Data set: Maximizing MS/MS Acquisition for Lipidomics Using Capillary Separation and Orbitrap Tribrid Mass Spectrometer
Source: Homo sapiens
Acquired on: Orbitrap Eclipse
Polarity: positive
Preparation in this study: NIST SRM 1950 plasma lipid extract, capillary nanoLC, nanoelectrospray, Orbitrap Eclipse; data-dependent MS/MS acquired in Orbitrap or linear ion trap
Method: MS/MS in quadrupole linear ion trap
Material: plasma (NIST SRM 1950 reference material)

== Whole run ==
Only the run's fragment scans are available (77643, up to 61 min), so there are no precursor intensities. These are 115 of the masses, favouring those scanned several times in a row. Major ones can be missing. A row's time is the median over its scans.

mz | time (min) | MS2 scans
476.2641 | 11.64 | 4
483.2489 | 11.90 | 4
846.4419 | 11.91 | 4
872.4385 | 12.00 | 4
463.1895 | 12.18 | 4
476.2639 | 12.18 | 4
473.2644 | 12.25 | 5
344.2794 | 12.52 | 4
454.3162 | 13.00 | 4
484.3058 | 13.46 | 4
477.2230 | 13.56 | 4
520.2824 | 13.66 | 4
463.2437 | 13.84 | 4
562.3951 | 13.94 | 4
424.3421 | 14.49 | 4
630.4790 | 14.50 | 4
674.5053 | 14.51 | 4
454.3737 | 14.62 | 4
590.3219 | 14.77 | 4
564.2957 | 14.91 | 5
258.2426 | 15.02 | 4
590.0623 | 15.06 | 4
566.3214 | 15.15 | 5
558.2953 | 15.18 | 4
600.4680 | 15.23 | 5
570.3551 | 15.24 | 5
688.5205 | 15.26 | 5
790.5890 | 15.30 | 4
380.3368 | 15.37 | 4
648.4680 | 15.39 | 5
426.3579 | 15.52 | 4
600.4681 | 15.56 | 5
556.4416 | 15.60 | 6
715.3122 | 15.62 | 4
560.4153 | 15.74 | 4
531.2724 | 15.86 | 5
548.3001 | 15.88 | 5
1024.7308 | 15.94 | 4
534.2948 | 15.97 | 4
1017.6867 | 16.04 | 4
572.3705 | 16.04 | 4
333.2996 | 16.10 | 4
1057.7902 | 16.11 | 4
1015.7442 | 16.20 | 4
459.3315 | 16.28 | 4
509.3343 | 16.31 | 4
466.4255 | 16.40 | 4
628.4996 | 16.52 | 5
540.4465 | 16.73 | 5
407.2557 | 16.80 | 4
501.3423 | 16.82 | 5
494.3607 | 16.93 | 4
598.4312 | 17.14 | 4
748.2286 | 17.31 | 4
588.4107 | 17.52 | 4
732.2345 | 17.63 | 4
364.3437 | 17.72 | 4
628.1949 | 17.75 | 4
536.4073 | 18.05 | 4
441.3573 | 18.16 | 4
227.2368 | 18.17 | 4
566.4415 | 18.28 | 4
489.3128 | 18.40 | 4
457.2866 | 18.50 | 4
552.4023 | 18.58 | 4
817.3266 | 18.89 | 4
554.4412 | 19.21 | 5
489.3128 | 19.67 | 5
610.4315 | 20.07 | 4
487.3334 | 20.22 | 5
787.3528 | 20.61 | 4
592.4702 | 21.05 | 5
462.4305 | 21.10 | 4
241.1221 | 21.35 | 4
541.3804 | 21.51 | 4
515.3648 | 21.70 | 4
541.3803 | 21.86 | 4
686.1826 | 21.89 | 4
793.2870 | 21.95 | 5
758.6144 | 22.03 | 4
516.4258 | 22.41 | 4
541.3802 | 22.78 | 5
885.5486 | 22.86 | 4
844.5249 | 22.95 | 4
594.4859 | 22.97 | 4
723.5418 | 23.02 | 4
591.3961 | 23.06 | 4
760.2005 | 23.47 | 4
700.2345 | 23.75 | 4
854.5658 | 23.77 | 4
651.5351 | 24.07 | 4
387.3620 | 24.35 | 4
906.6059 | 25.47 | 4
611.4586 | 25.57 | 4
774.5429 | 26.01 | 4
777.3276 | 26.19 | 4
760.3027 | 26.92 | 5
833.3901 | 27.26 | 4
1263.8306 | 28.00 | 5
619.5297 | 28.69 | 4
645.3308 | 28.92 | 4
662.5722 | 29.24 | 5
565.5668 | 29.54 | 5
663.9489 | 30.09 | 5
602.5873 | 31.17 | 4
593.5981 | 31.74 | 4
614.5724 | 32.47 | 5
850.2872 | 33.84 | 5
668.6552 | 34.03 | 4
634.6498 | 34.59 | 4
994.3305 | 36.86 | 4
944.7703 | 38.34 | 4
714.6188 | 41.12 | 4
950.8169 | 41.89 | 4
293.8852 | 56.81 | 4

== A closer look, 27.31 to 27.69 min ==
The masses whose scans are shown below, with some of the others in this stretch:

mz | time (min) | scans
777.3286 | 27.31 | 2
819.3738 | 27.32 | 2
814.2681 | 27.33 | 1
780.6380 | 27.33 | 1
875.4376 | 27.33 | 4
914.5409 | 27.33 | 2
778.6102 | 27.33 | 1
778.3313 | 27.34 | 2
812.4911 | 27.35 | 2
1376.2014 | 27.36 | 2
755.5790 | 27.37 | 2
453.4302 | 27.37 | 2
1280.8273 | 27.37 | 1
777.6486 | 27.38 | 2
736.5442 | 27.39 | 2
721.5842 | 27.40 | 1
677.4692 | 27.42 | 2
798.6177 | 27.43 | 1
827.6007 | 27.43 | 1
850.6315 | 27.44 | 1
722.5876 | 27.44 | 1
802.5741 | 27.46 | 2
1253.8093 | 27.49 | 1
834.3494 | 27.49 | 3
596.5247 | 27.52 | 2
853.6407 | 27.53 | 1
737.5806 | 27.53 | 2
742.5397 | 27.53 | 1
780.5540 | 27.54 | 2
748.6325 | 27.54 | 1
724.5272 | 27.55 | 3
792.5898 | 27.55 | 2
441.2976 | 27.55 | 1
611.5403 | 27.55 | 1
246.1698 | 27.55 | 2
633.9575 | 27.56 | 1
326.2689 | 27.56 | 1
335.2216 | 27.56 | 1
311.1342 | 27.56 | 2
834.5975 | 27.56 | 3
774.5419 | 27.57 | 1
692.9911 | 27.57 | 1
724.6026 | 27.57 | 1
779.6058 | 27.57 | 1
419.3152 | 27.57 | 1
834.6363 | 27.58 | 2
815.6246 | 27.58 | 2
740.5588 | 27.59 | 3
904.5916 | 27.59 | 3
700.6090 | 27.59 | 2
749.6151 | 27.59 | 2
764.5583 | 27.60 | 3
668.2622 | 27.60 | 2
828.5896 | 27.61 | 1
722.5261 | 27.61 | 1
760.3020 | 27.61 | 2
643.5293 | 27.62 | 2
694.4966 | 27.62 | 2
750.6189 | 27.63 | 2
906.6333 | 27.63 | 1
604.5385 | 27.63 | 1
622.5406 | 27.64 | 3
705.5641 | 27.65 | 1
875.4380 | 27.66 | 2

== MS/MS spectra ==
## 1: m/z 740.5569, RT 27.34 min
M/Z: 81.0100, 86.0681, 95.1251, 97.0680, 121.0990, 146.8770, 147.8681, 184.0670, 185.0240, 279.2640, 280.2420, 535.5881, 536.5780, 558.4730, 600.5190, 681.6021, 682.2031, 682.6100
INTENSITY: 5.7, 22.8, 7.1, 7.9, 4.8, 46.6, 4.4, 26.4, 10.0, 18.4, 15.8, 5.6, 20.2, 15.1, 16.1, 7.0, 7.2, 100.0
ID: Best ion formula, uncertain: C40H80NNaO7P+. This scan alone may not settle the call. Much of the strong signal is not assigned to this ion.

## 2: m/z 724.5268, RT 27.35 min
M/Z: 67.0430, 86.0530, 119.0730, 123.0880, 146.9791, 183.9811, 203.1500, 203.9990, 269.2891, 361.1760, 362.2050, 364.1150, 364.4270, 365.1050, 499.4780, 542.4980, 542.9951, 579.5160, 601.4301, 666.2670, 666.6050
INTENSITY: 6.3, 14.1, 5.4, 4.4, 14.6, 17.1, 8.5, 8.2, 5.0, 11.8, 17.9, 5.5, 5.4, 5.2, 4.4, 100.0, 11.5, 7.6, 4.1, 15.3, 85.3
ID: Ion formula C41H75NO7P+; adduct and structure open. This scan alone may not settle the call.

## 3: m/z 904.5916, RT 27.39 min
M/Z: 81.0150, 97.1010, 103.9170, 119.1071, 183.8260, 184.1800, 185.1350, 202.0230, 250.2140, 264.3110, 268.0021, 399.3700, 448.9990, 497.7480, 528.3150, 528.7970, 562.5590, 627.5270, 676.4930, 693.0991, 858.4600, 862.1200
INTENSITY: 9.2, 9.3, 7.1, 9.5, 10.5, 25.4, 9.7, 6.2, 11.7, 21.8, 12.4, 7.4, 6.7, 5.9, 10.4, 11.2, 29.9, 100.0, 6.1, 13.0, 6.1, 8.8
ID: Likely the lipid PI 38:4 (C47H83O13P, [M+NH4]+). Estimated probability 0.74.
Peak formulas, by exact mass:
- 528.3150: C27H46NO9+
- 119.1071: C6H15O2+
- 97.1010: C7H13+

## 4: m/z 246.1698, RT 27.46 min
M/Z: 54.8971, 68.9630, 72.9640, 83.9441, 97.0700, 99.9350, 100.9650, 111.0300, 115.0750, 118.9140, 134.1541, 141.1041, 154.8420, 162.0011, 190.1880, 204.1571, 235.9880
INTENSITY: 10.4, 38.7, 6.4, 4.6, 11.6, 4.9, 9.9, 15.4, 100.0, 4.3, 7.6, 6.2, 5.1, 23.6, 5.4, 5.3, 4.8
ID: Ion formula C12H24NO4+; adduct and structure open. Estimated probability 0.92. Likely class: Carboxylic acids and derivatives.
Peak formulas, by exact mass:
- 115.0750: C6H11O2+

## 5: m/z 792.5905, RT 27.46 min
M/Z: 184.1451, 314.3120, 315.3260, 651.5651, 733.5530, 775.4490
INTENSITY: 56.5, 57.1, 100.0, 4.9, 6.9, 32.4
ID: Likely the lipid PC 38:4 (C46H84NO8P, [M+H-H2O]+). Estimated probability 0.73.
Peak formulas, by exact mass:
- 733.5530: C44H78O6P+
- 315.3260: C20H43O2+

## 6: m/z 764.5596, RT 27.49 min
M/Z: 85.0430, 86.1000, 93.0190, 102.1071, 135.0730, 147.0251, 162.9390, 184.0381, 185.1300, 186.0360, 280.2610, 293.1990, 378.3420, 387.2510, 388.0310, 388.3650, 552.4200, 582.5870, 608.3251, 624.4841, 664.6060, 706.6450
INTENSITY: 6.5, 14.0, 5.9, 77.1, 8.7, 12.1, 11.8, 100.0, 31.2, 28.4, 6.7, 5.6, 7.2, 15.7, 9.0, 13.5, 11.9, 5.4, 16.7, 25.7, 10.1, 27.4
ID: Likely the lipid PC 36:4 (C44H80NO8P, [M+H-H2O]+). Much of the strong signal is not assigned to this ion.

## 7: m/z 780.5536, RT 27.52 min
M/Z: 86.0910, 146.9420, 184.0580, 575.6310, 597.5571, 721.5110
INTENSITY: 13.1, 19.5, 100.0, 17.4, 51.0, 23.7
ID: Best ion formula, uncertain: C44H79NO8P+. This scan alone may not settle the call.

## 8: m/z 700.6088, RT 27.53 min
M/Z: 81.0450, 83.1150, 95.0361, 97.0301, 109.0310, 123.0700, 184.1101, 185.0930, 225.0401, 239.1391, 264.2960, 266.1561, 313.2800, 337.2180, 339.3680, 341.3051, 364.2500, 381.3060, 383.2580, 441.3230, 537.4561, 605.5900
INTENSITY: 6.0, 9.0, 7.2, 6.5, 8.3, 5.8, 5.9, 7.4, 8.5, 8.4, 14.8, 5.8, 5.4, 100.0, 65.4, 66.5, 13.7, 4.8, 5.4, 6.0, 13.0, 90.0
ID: Best ion formula, uncertain: C41H82NO7+. This scan alone may not settle the call.

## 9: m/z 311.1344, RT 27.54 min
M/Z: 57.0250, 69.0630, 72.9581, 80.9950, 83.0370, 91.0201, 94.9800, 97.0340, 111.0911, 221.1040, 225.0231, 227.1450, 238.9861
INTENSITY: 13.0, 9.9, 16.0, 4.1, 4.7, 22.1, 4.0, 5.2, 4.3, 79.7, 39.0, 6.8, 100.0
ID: Likely siloxane background ion. This scan alone may not settle the call. Estimated probability 0.93.

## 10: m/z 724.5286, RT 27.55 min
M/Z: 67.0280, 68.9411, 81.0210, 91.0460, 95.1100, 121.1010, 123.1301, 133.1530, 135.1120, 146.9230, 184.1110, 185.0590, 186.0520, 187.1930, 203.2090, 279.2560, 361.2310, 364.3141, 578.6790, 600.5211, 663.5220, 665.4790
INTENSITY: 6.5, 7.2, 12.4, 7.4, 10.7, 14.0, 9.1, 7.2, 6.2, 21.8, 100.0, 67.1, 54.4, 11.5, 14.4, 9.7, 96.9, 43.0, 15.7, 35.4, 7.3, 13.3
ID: No confident formula. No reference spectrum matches.

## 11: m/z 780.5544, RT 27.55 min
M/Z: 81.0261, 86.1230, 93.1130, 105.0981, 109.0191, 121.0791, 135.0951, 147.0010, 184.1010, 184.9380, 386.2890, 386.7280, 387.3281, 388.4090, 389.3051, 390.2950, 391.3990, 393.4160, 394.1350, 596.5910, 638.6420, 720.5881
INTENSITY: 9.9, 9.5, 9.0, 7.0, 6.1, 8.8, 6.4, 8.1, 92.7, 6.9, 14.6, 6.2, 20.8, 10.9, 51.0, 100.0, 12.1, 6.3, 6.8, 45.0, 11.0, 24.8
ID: Best ion formula, uncertain: C44H79NO8P+.

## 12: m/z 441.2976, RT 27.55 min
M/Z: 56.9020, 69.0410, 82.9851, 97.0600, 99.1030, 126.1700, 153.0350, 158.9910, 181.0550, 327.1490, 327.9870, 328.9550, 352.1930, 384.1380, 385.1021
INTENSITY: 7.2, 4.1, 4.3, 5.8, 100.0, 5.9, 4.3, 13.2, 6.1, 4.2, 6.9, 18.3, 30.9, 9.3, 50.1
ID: Best ion formula, uncertain: C26H42NaO4+. This ion alone may not settle the call.

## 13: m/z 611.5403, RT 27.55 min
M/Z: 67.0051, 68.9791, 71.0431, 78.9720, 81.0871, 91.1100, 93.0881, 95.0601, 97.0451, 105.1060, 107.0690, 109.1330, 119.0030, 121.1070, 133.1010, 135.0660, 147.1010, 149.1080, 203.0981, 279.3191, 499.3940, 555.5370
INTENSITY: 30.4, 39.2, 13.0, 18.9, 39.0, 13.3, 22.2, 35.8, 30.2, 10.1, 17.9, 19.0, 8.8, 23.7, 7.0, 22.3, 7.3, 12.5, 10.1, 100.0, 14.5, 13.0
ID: No confident formula. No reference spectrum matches.

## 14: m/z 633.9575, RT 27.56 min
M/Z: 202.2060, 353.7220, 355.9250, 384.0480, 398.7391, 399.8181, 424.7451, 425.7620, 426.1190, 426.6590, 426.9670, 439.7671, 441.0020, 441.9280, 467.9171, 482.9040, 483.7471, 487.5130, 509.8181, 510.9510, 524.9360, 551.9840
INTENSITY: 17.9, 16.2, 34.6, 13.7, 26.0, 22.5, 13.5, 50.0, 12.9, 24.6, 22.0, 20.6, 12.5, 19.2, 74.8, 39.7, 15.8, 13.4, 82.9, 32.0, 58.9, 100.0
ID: Likely inorganic or metal-containing ion. Estimated probability 0.65.

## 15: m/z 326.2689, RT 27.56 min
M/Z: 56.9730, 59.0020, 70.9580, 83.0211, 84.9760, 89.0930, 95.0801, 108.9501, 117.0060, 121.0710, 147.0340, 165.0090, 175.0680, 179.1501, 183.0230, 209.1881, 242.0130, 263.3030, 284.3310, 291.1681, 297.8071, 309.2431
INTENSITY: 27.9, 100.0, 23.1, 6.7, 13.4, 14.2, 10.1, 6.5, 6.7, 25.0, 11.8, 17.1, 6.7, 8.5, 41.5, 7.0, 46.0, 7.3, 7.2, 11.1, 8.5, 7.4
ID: Best ion formula, uncertain: C19H36NO3+. Much of the strong signal is not assigned to this ion.

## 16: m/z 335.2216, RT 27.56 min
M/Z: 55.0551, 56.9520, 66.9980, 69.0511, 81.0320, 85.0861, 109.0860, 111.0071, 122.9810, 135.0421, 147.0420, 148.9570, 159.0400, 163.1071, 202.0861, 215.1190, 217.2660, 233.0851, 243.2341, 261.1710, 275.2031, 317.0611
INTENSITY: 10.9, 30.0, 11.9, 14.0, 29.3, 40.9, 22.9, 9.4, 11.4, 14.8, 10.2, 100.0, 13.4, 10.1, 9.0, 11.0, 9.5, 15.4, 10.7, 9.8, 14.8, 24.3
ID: Best ion formula, uncertain: C20H31O4+.

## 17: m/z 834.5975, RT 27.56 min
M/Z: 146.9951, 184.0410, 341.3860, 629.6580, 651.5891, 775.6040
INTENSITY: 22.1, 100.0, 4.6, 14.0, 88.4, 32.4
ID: Best ion formula, uncertain: C48H85NO8P+. This scan alone may not settle the call.

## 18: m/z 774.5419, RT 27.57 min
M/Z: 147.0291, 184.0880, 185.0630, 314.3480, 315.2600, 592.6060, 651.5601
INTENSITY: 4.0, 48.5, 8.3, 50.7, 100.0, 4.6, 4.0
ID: Ion formula C43H78NNaO7P+; adduct and structure open. This ion alone may not settle the call. Much of the strong signal is not assigned to this ion.

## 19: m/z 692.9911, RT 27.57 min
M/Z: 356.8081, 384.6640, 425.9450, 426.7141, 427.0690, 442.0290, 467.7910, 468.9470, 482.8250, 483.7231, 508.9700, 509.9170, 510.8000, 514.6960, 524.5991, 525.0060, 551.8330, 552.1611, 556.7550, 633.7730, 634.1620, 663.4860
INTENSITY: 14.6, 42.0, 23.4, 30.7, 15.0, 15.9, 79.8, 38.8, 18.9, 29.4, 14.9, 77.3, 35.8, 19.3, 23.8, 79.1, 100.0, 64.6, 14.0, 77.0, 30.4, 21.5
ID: Likely inorganic or metal-containing ion. Estimated probability 0.65.

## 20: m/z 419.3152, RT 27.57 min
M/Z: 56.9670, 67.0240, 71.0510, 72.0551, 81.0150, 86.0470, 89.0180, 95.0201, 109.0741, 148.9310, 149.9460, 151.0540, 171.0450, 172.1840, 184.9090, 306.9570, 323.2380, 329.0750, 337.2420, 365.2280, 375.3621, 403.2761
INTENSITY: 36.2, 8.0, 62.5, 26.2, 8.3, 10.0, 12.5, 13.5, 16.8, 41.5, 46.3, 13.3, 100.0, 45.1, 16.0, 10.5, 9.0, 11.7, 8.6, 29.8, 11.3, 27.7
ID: Best ion formula, uncertain: C26H43O4+. Much of the strong signal is not assigned to this ion.

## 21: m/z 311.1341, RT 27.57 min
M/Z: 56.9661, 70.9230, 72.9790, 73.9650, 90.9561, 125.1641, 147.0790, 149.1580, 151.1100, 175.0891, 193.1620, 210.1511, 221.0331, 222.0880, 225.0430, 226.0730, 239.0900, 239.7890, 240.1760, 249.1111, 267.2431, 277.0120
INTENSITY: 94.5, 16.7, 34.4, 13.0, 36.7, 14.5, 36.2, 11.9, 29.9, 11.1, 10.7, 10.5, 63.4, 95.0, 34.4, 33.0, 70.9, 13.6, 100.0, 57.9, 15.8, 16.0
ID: Likely siloxane background ion. This scan alone may not settle the call. Estimated probability 0.93.

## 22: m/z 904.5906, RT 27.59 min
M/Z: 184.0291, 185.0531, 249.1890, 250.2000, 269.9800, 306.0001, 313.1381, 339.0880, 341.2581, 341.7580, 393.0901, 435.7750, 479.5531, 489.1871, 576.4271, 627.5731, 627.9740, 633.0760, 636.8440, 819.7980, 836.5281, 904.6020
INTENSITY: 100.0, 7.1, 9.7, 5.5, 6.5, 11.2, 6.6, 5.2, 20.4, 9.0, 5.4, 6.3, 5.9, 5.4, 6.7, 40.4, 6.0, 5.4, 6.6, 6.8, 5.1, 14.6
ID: Best ion formula, uncertain: C47H87NO13P+.

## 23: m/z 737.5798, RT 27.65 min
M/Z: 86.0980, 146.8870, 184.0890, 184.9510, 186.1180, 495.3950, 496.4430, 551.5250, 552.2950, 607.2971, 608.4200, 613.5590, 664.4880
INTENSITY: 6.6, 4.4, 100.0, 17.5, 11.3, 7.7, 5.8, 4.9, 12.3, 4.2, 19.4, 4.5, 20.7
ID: Tentatively the lipid PC 31:0 (C39H78NO8P, [M+NH4]+). Estimated probability 0.57.
Peak formulas, by exact mass:
- 664.4880: C35H71NO8P+

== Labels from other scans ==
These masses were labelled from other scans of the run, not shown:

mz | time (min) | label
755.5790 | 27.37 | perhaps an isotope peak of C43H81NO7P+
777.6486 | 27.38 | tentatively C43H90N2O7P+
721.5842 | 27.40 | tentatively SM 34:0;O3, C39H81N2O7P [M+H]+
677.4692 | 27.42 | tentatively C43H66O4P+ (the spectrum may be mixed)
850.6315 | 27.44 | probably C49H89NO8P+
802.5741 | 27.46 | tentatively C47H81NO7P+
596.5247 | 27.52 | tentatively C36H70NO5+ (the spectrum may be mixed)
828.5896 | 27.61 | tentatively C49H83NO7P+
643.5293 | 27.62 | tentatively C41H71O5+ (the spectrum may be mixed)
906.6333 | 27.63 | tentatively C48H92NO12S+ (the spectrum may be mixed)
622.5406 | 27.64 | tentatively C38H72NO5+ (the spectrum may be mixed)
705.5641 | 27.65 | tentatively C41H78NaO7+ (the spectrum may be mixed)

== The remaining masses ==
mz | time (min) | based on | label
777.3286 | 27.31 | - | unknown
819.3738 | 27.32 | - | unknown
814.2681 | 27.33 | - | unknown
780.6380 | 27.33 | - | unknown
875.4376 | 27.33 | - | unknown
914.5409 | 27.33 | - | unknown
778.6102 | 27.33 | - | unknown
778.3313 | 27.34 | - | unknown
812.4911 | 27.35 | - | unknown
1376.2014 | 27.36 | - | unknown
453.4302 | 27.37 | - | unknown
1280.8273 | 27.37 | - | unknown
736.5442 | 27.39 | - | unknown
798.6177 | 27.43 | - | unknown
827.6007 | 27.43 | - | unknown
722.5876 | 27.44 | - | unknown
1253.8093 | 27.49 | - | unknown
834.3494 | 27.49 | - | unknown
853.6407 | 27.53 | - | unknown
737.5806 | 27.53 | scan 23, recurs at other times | tentatively PC 31:0, C39H78NO8P [M+NH4]+ (perhaps background, or a peak's tail)
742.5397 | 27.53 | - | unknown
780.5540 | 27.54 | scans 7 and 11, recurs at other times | tentatively C44H79NO8P+ (perhaps background, or a peak's tail)
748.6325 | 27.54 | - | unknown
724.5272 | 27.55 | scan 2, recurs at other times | probably C41H75NO7P+ (perhaps background, or a peak's tail)
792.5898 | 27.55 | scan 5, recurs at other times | likely PC 38:4, C46H84NO8P [M+H-H2O]+ (perhaps background, or a peak's tail)
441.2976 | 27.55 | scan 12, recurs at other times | tentatively C26H42NaO4+ (perhaps background, or a peak's tail)
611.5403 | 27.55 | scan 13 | unknown
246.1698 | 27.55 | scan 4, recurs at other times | C12H24NO4+ (perhaps background, or a peak's tail)
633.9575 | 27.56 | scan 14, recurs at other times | probably an inorganic or metal-containing ion (perhaps background, or a peak's tail)
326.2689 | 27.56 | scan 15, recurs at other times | tentatively C19H36NO3+ (the spectrum may be mixed) (perhaps background, or a peak's tail)
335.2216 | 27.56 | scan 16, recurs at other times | tentatively C20H31O4+ (perhaps background, or a peak's tail)
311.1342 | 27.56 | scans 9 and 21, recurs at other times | probably a siloxane background ion (perhaps background, or a peak's tail)
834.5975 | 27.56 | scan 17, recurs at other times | tentatively C48H85NO8P+ (perhaps background, or a peak's tail)
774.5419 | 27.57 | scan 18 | probably C43H78NNaO7P+ (the spectrum may be mixed)
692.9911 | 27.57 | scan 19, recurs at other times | probably an inorganic or metal-containing ion (perhaps background, or a peak's tail)
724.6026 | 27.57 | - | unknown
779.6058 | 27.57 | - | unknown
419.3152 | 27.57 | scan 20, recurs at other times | tentatively C26H43O4+ (the spectrum may be mixed) (perhaps background, or a peak's tail)
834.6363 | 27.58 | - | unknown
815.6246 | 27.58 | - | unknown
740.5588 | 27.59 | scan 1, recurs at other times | tentatively C40H80NNaO7P+ (the spectrum may be mixed) (perhaps background, or a peak's tail)
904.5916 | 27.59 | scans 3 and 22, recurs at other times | likely PI 38:4, C47H83O13P [M+NH4]+ (perhaps background, or a peak's tail)
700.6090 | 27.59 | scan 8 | tentatively C41H82NO7+
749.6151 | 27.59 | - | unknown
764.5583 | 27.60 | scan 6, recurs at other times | likely PC 36:4, C44H80NO8P [M+H-H2O]+ (the spectrum may be mixed) (perhaps background, or a peak's tail)
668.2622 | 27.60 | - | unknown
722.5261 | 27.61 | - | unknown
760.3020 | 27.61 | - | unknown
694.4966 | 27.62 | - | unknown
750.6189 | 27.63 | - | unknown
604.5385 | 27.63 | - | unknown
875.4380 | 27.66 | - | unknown